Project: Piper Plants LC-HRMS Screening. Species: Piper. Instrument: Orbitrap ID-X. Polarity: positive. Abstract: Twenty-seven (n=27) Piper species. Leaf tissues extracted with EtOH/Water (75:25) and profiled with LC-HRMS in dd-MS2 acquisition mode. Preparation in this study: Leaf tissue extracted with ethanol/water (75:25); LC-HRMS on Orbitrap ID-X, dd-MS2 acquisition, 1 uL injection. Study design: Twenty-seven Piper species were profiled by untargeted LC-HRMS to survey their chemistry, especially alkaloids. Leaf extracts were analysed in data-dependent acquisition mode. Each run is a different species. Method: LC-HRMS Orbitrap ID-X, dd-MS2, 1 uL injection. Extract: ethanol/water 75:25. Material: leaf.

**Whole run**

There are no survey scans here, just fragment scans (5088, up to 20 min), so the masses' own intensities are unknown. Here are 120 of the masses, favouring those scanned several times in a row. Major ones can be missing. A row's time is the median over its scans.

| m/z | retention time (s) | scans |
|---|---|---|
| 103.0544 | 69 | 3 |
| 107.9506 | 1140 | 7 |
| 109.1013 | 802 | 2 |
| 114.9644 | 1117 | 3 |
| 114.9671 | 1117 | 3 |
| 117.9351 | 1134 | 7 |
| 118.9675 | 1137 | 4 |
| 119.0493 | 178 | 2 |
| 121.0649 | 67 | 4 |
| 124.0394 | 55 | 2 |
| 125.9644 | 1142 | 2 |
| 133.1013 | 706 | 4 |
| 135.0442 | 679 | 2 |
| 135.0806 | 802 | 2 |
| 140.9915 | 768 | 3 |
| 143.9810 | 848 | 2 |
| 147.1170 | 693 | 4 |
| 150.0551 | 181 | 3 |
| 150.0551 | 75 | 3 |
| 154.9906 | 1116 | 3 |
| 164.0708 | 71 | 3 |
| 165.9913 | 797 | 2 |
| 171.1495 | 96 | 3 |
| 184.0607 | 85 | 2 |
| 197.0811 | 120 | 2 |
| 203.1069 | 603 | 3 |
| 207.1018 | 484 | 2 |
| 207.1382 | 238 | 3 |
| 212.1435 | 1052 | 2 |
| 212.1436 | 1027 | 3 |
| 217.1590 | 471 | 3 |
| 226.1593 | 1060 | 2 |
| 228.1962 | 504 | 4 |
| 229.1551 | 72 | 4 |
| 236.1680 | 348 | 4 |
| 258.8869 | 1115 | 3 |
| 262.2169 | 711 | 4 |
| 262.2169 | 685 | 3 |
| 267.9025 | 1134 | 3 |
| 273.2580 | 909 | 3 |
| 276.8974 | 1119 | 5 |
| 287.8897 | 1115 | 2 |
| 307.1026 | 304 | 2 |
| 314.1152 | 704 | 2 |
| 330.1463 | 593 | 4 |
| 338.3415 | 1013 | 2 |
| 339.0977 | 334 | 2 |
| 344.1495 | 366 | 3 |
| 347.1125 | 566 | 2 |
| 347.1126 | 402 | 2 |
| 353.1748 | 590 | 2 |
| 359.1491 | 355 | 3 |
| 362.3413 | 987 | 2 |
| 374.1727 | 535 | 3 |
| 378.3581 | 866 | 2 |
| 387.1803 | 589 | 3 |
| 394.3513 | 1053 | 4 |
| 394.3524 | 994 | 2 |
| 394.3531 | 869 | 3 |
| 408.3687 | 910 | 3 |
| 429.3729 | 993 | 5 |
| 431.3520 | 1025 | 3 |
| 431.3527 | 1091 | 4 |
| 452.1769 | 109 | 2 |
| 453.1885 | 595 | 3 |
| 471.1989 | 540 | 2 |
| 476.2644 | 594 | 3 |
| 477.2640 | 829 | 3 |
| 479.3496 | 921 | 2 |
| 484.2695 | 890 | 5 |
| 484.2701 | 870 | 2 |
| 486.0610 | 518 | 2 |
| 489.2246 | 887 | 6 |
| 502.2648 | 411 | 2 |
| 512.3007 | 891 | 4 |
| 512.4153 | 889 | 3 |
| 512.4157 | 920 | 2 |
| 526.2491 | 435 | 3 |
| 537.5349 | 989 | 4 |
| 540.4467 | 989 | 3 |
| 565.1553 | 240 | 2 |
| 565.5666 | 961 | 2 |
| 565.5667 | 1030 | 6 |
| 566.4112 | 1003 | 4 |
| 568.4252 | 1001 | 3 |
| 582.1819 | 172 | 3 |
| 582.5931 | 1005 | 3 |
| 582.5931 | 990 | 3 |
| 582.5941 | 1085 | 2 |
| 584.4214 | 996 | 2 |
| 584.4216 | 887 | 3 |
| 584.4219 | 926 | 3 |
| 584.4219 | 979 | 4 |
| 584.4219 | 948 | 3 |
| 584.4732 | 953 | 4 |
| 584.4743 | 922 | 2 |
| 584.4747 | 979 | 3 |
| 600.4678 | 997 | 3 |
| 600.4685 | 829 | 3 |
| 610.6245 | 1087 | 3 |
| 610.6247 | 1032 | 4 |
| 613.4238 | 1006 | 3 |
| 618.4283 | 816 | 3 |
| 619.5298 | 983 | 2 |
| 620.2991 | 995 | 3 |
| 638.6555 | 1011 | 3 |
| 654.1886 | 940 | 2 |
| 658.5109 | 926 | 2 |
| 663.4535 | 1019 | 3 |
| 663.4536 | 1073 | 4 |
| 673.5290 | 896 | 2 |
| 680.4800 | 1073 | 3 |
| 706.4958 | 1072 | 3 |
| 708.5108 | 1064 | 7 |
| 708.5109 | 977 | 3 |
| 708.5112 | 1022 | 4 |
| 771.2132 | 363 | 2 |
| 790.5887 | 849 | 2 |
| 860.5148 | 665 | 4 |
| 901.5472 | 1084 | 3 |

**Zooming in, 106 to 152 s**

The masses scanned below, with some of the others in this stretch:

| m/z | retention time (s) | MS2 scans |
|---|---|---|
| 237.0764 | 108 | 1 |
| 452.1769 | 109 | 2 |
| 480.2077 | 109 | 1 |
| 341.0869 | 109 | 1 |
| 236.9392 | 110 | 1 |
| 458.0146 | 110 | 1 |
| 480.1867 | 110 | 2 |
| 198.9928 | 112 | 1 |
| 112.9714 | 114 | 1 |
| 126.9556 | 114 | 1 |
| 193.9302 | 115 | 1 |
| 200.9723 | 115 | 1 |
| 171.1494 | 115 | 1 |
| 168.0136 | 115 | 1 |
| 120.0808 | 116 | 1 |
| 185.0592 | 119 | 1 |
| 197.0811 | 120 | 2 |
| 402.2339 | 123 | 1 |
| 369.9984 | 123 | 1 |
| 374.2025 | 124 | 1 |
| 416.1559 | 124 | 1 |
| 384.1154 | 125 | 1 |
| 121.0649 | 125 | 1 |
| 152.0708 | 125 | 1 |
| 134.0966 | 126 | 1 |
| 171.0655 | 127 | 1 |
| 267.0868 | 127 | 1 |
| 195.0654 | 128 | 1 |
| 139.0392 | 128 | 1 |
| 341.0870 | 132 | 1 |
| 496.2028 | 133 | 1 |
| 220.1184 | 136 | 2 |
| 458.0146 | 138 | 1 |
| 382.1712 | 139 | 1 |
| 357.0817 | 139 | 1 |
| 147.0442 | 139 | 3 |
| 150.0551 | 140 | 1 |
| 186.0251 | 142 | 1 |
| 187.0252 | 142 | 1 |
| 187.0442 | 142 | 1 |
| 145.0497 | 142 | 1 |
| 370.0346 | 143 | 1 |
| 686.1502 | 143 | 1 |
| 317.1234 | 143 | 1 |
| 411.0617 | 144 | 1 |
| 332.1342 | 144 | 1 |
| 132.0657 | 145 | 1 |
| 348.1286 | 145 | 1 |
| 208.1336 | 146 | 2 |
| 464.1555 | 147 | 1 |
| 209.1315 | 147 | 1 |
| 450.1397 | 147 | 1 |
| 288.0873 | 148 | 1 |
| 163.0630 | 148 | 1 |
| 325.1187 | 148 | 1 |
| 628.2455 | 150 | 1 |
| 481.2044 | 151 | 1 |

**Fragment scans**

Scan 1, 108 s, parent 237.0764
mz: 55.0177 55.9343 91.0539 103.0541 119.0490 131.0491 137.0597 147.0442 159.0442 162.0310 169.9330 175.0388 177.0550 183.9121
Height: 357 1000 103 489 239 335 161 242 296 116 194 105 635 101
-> Losses from the precursor: C2H4O2 to 177.0550. Low-mass fragments fit 137.0597 C8H9O2+, 103.0541 C8H7+, 91.0539 C7H7+, 55.0177 C3H3O+.

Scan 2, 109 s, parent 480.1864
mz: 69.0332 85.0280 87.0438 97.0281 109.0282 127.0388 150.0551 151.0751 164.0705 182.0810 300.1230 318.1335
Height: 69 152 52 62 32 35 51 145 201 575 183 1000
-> The ion is C23H30NO10+.
Fragment ions: 318.1335 = C17H20NO5+ loss of C6H10O5; 300.1230 = C17H18NO4+ loss of C6H12O6; 182.0810 = C9H12NO3+; 164.0705 = C9H10NO2+; 151.0751 = C9H11O2+; 150.0551 = C8H8NO2+; 97.0281 = C5H5O2+; 87.0438 = C4H7O2+; 85.0280 = C4H5O2+; 69.0332 = C4H5O+

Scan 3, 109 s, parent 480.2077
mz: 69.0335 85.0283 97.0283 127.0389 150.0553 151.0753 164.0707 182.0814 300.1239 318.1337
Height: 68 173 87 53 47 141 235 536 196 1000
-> Formula only (level 4): ion C20H34NO12+; adduct uncertain.
Fragment ions: 318.1337 = C17H20NO5+; 182.0814 = C9H12NO3+; 164.0707 = C9H10NO2+; 151.0753 = C9H11O2+; 150.0553 = C8H8NO2+; 127.0389 = C6H7O3+; 97.0283 = C5H5O2+; 85.0283 = C4H5O2+; 69.0335 = C4H5O+

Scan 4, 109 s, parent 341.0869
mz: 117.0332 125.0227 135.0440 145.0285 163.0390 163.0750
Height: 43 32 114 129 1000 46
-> The ion is C15H17O9+.
Fragment ions: 163.0750 = C10H11O2+ loss of C5H6O7; 163.0390 = C9H7O3+ loss of C6H10O6; 145.0285 = C9H5O2+ loss of C6H12O7; 135.0440 = C8H7O2+; 117.0332 = C8H5O+

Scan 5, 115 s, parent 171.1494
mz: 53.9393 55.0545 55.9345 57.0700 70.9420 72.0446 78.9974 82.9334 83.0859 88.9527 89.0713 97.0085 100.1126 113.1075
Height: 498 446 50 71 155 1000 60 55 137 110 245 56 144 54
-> Ion C9H19N2O+, likely [M+H]+ of C9H18N2O; structure open.
Ranked candidates for C9H18N2O [M+H]+: 31% 3-Cyclohexyl-1,1-dimethylurea, CN(C)C(=O)NC1CCCCC1; 69% other
Fragment ions: 113.1075 = C6H13N2+ loss of C3H6O; 100.1126 = C6H14N+ loss of C3H5NO; 89.0713 = C3H9N2O+ loss of C6H10; 83.0859 = C6H11+ loss of C3H8N2O; 72.0446 = C3H6NO+ loss of C6H13N; 57.0700 = C4H9+ loss of C5H10N2O; 55.0545 = C4H7+ loss of C5H12N2O

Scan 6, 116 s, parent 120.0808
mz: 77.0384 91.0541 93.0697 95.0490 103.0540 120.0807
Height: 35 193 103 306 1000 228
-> The ion is C8H10N+.
Fragment ions: 120.0807 = C8H10N+ precursor; 103.0540 = C8H7+ loss of NH3; 93.0697 = C7H9+ loss of HCN; 91.0541 = C7H7+ loss of CH3N

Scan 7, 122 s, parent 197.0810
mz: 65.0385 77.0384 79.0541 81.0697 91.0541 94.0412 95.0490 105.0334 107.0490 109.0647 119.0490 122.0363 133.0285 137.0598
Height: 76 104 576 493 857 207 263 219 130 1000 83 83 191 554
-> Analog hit: 2,6-Dimethoxy-4-methylphenol | COc1cc(C)cc(OC)c1O | [M+H]+ | delta +27.9949 | +CO. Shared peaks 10, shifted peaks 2. Likely C10H12O4, observed as [M+H]+. The formula is firmer than the structure.
Fragment ions: 137.0598 = C8H9O2+ loss of C2H4O2; 119.0490 = C8H7O+ loss of C2H6O3; 109.0647 = C7H9O+ loss of C3H4O3; 107.0490 = C7H7O+ loss of C3H6O3; 95.0490 = C6H7O+ loss of C4H6O3; 94.0412 = C6H6O+•; 91.0541 = C7H7+ loss of C3H6O4; 81.0697 = C6H9+ loss of C4H4O4; 79.0541 = C6H7+ loss of C4H6O4; 65.0385 = C5H5+ loss of C5H8O4

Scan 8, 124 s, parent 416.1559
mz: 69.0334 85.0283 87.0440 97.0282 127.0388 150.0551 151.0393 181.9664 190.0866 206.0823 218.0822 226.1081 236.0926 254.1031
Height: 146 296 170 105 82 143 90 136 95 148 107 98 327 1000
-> Ion formula probably C18H26NO10+.
Fragment ions: 254.1031 = C12H16NO5+ loss of C6H10O5; 226.1081 = C11H16NO4+ loss of C7H10O6; 190.0866 = C11H12NO2+; 151.0393 = C8H7O3+; 150.0551 = C8H8NO2+; 127.0388 = C6H7O3+; 97.0282 = C5H5O2+; 87.0440 = C4H7O2+; 85.0283 = C4H5O2+; 69.0334 = C4H5O+

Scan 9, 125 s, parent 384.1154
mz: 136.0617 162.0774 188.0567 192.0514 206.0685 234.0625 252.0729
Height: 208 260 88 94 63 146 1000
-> Putatively S-N6-succinyladenosine (C14H17N5O8, [M+H]+): O=C(O)CC(Nc1ncnc2c1ncn2C1OC(CO)C(O)C1O)C(=O)O. (Nucleosides, nucleotides, and analogues / Purine nucleosides).
Fragment ions: 252.0729 = C9H10N5O4+ (piece *n1cnc2c(NC(CC(=O)O)C(=O)O)ncnc21); 234.0625 = C9H8N5O3+ loss of C5H10O5; 192.0514 = C7H6N5O2+ loss of C7H12O6; 188.0567 = C8H6N5O+ loss of C6H12O7; 162.0774 = C7H8N5+; 136.0617 = C5H6N5+ protonated adenine

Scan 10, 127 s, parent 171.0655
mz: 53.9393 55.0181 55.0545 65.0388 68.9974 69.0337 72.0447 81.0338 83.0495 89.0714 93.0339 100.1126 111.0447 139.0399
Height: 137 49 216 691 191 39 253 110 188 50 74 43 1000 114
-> Ion C8H11O4+, likely [M+H]+ of C8H10O4; structure open.
Fragment ions: 111.0447 = C6H7O2+ loss of C2H4O2; 93.0339 = C6H5O+ loss of C2H6O3; 83.0495 = C5H7O+ loss of C3H4O3; 81.0338 = C5H5O+ loss of C3H6O3; 68.9974 = C3HO2+ loss of C5H10O2; 65.0388 = C5H5+ loss of C3H6O4; 55.0545 = C4H7+ loss of C4H4O4; 55.0181 = C3H3O+ loss of C5H8O3

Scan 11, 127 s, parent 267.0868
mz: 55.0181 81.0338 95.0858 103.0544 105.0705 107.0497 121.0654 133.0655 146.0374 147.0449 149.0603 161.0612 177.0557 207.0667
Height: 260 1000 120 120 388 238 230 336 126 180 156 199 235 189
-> Ion formula probably C13H15O6+.
Fragment ions: 149.0603 = C9H9O2+ loss of C4H6O4; 147.0449 = C9H7O2+ loss of C4H8O4; 133.0655 = C9H9O+ loss of C4H6O5; 121.0654 = C8H9O+ loss of C5H6O5; 107.0497 = C7H7O+ loss of C6H8O5; 105.0705 = C8H9+ loss of C5H6O6; 103.0544 = C8H7+ loss of C5H8O6; 95.0858 = C7H11+ loss of C6H4O6; 81.0338 = C5H5O+ loss of C8H10O5; 55.0181 = C3H3O+

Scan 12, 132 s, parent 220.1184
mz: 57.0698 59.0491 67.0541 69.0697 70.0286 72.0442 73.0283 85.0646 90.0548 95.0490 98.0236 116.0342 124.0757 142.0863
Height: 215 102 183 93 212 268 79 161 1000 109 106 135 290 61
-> Putatively pantothenic acid (C9H17NO5, [M+H]+): CC(C)(CO)C(O)C(=O)NCCC(=O)O Regioisomers cannot be ruled out by MS2. Class: Organic oxygen compounds / Organooxygen compounds.
Fragment ions: 142.0863 = C7H12NO2+ loss of C2H6O3; 124.0757 = C7H10NO+; 116.0342 = C4H6NO3+ (piece *C(=O)NCCC(=O)O); 98.0236 = C4H4NO2+; 95.0490 = C6H7O+; 90.0548 = C3H8NO2+ loss of C6H10O3; 85.0646 = C5H9O+ loss of C4H9NO4; 73.0283 = C3H5O2+ loss of C6H13NO3; 72.0442 = C3H6NO+ loss of C6H12O4; 70.0286 = C3H4NO+ loss of C6H14O4; 69.0697 = C5H9+ loss of C4H9NO5; 67.0541 = C5H7+ loss of C4H11NO5; 59.0491 = C3H7O+ loss of C6H11NO4; 57.0698 = C4H9+ loss of C5H9NO5

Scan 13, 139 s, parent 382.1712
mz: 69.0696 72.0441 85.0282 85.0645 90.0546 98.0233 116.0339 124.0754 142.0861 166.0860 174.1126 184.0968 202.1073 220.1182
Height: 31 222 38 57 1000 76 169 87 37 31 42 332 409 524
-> The ion is C15H28NO10+. Class: Fatty Acyls.
Fragment ions: 220.1182 = C9H18NO5+ loss of C6H10O5; 202.1073 = C9H16NO4+ loss of C6H12O6; 184.0968 = C9H14NO3+ loss of C6H14O7; 174.1126 = C8H16NO3+; 124.0754 = C7H10NO+; 116.0339 = C4H6NO3+; 98.0233 = C4H4NO2+; 90.0546 = C3H8NO2+; 85.0645 = C5H9O+; 72.0441 = C3H6NO+

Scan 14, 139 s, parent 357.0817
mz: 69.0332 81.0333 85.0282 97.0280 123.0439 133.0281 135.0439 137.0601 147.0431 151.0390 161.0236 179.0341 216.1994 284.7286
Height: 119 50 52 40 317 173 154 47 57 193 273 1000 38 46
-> The ion is C15H17O10+. Class: Coumarins and derivatives.
Fragment ions: 179.0341 = C9H7O4+ loss of C6H10O6; 161.0236 = C9H5O3+ loss of C6H12O7; 151.0390 = C8H7O3+; 147.0431 = C9H7O2+; 137.0601 = C8H9O2+; 135.0439 = C8H7O2+; 133.0281 = C8H5O2+; 123.0439 = C7H7O2+; 97.0280 = C5H5O2+; 85.0282 = C4H5O2+; 81.0333 = C5H5O+; 69.0332 = C4H5O+

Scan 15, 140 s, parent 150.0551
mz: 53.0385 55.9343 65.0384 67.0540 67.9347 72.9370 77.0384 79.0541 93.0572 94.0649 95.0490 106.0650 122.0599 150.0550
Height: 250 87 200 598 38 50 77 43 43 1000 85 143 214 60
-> [M+H-H2O]+, C8H9NO3, Cc1ncc(CO)c(C=O)c1O, Pyridoxal [level 2]. (Organoheterocyclic compounds > Pyridines and derivatives).
Fragment ions: 150.0550 = C8H8NO2+ precursor; 122.0599 = C7H8NO+ loss of CO; 106.0650 = C7H8N+ loss of CO2; 95.0490 = C6H7O+ loss of C2HNO; 94.0649 = C6H8N+ loss of C2O2; 79.0541 = C6H7+ loss of C2HNO2; 67.0540 = C5H7+ loss of C3HNO2; 65.0384 = C5H5+ loss of C3H3NO2; 53.0385 = C4H5+ loss of C4H3NO2

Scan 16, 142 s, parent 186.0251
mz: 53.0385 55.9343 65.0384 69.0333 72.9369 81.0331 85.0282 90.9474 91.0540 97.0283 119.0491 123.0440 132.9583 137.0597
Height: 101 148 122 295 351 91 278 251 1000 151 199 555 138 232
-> No annotation.

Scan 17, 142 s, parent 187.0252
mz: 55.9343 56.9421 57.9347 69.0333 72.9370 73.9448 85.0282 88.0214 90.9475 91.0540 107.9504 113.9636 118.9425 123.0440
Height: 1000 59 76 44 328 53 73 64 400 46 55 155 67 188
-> Reads as inorganic or metal-containing ion.

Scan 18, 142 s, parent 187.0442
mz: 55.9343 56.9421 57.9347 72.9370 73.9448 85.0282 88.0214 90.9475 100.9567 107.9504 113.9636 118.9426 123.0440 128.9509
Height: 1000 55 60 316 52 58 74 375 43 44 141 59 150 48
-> Low-mass fragments fit 123.0440 C7H7O2+.

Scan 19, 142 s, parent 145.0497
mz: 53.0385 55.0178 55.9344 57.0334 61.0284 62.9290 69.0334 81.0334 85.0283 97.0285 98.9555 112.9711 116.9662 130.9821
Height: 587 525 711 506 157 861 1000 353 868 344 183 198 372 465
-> The ion is C6H9O4+.
Fragment ions: 97.0285 = C5H5O2+ loss of CH4O2; 85.0283 = C4H5O2+ loss of C2H4O2; 81.0334 = C5H5O+ loss of CH2O2 + H2O; 69.0334 = C4H5O+ loss of C2H4O3; 61.0284 = C2H5O2+ loss of C4H4O2; 57.0334 = C3H5O+ loss of C3H4O3; 55.0178 = C3H3O+ loss of C3H6O3; 53.0385 = C4H5+ loss of C2H4O4

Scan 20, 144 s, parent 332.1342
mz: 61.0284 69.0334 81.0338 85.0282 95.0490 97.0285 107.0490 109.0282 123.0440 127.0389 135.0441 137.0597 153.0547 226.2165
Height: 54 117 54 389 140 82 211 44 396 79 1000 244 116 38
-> Level 3: related to the [M+NH4]+ ion of 3-[4-[(2S,3R,4S,5S,6R)-3,4,5-trihydroxy-6-(hydroxymethyl)oxan-2-yl]oxyphenyl]prop-2-enoic acid, O=C(O)C=Cc1ccc(OC2OC(CO)C(O)C(O)C2O)cc1, with -C (-12.0000 Da). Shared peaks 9, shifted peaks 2. Likely C14H18O8, observed as [M+NH4]+. Treat the relationship as a lead only.
Fragment ions: 135.0441 = C8H7O2+ loss of C6H15NO6; 127.0389 = C6H7O3+; 123.0440 = C7H7O2+; 109.0282 = C6H5O2+; 107.0490 = C7H7O+; 97.0285 = C5H5O2+; 95.0490 = C6H7O+; 85.0282 = C4H5O2+; 81.0338 = C5H5O+; 69.0334 = C4H5O+; 61.0284 = C2H5O2+

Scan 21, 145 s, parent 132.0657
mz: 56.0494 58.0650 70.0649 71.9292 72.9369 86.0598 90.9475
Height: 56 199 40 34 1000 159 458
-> Ion C5H10NO3+, likely [M+H]+ of C5H9NO3; structure open. Much of the strong signal is not assigned to this ion.

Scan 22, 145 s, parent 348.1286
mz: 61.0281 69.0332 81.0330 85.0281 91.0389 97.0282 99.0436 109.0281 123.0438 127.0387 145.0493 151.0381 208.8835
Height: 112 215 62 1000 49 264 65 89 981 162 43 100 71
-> Ion C14H22NO9+, likely [M+NH4]+ of C14H18O9; structure open. Class: Organooxygen compounds.
Ranked candidates for C14H18O9 [M+NH4]+: 11% O=C(O)Cc1ccc(O)c(OC2OC(CO)C(O)C(O)C2O)c1; 11% O=C(O)Cc1ccc(O)cc1OC1OC(CO)C(O)C(O)C1O; 5% Phenylacetic acid + 2O, O-Hex, O=C(O)Cc1cc(O)ccc1OC1OC(CO)C(O)C(O)C1O; 5% O=C(O)Cc1ccc(OC2OC(CO)C(O)C(O)C2O)c(O)c1 (in silico); 68% other
Fragment ions: 151.0381 = C8H7O3+ loss of C6H15NO6; 145.0493 = C6H9O4+; 127.0387 = C6H7O3+; 123.0438 = C7H7O2+; 109.0281 = C6H5O2+; 99.0436 = C5H7O2+; 97.0282 = C5H5O2+; 91.0389 = C3H7O3+; 85.0281 = C4H5O2+; 81.0330 = C5H5O+; 69.0332 = C4H5O+; 61.0281 = C2H5O2+

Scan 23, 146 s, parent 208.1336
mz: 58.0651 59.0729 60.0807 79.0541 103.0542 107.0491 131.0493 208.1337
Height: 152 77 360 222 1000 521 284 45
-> Level 2: Phenylalanine betaine | C12H17NO2 | [M+H]+ | [O-]C(=O)C(Cc1ccccc1)[N+](C)(C)C. Class: Carboxylic acids and derivatives.
Fragment ions: 208.1337 = C12H18NO2+ precursor; 131.0493 = C9H7O+; 107.0491 = C7H7O+ loss of C5H11NO; 103.0542 = C8H7+ loss of C4H11NO2; 79.0541 = C6H7+ (piece *c1ccccc1); 60.0807 = C3H10N+ protonated trimethylamine; 58.0651 = C3H8N+ loss of C9H10O2

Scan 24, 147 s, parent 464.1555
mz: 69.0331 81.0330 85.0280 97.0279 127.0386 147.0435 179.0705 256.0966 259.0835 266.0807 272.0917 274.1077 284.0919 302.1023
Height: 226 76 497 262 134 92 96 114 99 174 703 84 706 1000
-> The ion is C22H26NO10+.
Fragment ions: 302.1023 = C16H16NO5+ loss of C6H10O5; 284.0919 = C16H14NO4+ loss of C6H12O6; 274.1077 = C15H16NO4+ loss of C7H10O6; 272.0917 = C15H14NO4+ loss of C7H12O6; 266.0807 = C16H12NO3+ loss of C6H14O7; 256.0966 = C15H14NO3+; 179.0705 = C10H11O3+; 147.0435 = C9H7O2+; 127.0386 = C6H7O3+; 97.0279 = C5H5O2+; 85.0280 = C4H5O2+; 81.0330 = C5H5O+; 69.0331 = C4H5O+

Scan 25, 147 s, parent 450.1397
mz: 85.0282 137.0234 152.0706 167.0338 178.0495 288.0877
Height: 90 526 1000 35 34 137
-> The ion is C21H24NO10+.
Fragment ions: 152.0706 = C8H10NO2+; 137.0234 = C7H5O3+; 85.0282 = C4H5O2+

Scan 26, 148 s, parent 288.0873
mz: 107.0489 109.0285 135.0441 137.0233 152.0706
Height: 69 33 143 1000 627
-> Ion C15H14NO5+, likely [M+H]+ of C15H13NO5; structure open.
Ranked candidates for C15H13NO5 [M+H]+: 15% 2-[(2,4-dihydroxybenzoyl)amino]-2-phenylacetic acid, O=C(NC(C(=O)O)c1ccccc1)c1ccc(O)cc1O; 6% 2-[(2,6-dihydroxybenzoyl)amino]-2-phenylacetic acid, O=C(NC(C(=O)O)c1ccccc1)c1c(O)cccc1O; 79% other
Fragment ions: 152.0706 = C8H10NO2+ loss of C7H4O3; 137.0233 = C7H5O3+ loss of C8H9NO2; 135.0441 = C8H7O2+ loss of C7H7NO3; 107.0489 = C7H7O+ loss of C8H7NO4

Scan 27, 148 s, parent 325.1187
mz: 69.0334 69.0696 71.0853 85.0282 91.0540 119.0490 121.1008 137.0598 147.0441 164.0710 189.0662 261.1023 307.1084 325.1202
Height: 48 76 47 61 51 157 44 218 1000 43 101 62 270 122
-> The ion is C18H17N2O4+.
Fragment ions: 325.1202 = C18H17N2O4+ precursor; 307.1084 = C18H15N2O3+ loss of H2O; 261.1023 = C17H13N2O+ loss of CH2O2 + H2O; 189.0662 = C10H9N2O2+ loss of C8H8O2; 164.0710 = C9H10NO2+ loss of C9H7NO2; 147.0441 = C9H7O2+ loss of C9H10N2O2; 137.0598 = C8H9O2+ loss of C10H8N2O2; 119.0490 = C8H7O+; 91.0540 = C7H7+; 85.0282 = C4H5O2+; 69.0696 = C5H9+; 69.0334 = C4H5O+

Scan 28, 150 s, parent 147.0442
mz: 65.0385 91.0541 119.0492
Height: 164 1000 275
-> The ion is C9H7O2+.
Fragment ions: 119.0492 = C8H7O+ loss of CO; 91.0541 = C7H7+ loss of C2O2; 65.0385 = C5H5+ loss of C4H2O2

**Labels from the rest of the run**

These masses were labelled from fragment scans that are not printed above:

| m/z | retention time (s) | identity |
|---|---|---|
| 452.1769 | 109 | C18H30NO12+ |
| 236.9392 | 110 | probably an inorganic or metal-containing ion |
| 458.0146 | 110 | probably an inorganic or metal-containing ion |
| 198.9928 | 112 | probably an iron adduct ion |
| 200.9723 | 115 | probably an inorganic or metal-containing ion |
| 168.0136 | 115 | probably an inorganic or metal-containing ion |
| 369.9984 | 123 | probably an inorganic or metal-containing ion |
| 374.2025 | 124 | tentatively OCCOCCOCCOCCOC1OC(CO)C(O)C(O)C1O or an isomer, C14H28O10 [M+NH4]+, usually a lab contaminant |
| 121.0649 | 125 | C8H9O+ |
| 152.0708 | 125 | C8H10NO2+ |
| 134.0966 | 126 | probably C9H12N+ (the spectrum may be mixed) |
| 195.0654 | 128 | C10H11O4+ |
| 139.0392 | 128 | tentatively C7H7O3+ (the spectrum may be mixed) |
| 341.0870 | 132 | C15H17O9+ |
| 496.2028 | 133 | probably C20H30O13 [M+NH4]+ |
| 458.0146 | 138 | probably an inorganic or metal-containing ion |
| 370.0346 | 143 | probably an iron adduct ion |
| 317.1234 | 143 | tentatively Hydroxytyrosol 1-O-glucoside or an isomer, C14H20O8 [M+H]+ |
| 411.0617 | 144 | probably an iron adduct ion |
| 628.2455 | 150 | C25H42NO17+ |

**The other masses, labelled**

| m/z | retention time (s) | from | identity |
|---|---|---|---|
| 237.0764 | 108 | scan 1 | not assigned |
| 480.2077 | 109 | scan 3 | C20H34NO12+ |
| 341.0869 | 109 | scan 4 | C15H17O9+ |
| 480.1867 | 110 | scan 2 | C23H30NO10+ |
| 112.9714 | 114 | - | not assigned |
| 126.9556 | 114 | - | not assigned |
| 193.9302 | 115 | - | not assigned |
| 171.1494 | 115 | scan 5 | probably C9H18N2O [M+H]+ |
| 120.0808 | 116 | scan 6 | C8H10N+ |
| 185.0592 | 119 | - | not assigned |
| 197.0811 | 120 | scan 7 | probably C10H12O4 [M+H]+ |
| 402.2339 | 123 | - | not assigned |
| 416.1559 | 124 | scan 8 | tentatively C18H26NO10+ |
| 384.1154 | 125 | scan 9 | putatively S-N6-succinyladenosine, C14H17N5O8 [M+H]+ |
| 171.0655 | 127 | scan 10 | probably C8H10O4 [M+H]+ |
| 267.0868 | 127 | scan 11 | tentatively C13H15O6+ |
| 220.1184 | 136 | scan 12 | putatively pantothenic acid, C9H17NO5 [M+H]+ |
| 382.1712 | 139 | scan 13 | C15H28NO10+ |
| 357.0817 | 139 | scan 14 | C15H17O10+ |
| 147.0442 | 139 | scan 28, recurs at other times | C9H7O2+ (perhaps background, or a peak's tail) |
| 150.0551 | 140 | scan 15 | putatively Pyridoxal, C8H9NO3 [M+H-H2O]+ |
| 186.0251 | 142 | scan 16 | not assigned |
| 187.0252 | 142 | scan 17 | probably an inorganic or metal-containing ion |
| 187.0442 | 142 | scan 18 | not assigned |
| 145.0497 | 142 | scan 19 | C6H9O4+ |
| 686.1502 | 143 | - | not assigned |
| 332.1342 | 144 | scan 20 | probably C14H18O8 [M+NH4]+ |
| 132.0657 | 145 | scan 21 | probably C5H9NO3 [M+H]+ (the spectrum may be mixed) |
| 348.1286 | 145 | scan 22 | probably C14H18O9 [M+NH4]+ |
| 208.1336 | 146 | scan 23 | putatively Phenylalanine betaine, C12H17NO2 [M+H]+ |
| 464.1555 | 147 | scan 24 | C22H26NO10+ |
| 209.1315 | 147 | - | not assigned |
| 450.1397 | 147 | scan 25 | C21H24NO10+ |
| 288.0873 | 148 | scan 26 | probably C15H13NO5 [M+H]+ |
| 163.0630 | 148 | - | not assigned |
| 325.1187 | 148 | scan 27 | C18H17N2O4+ |
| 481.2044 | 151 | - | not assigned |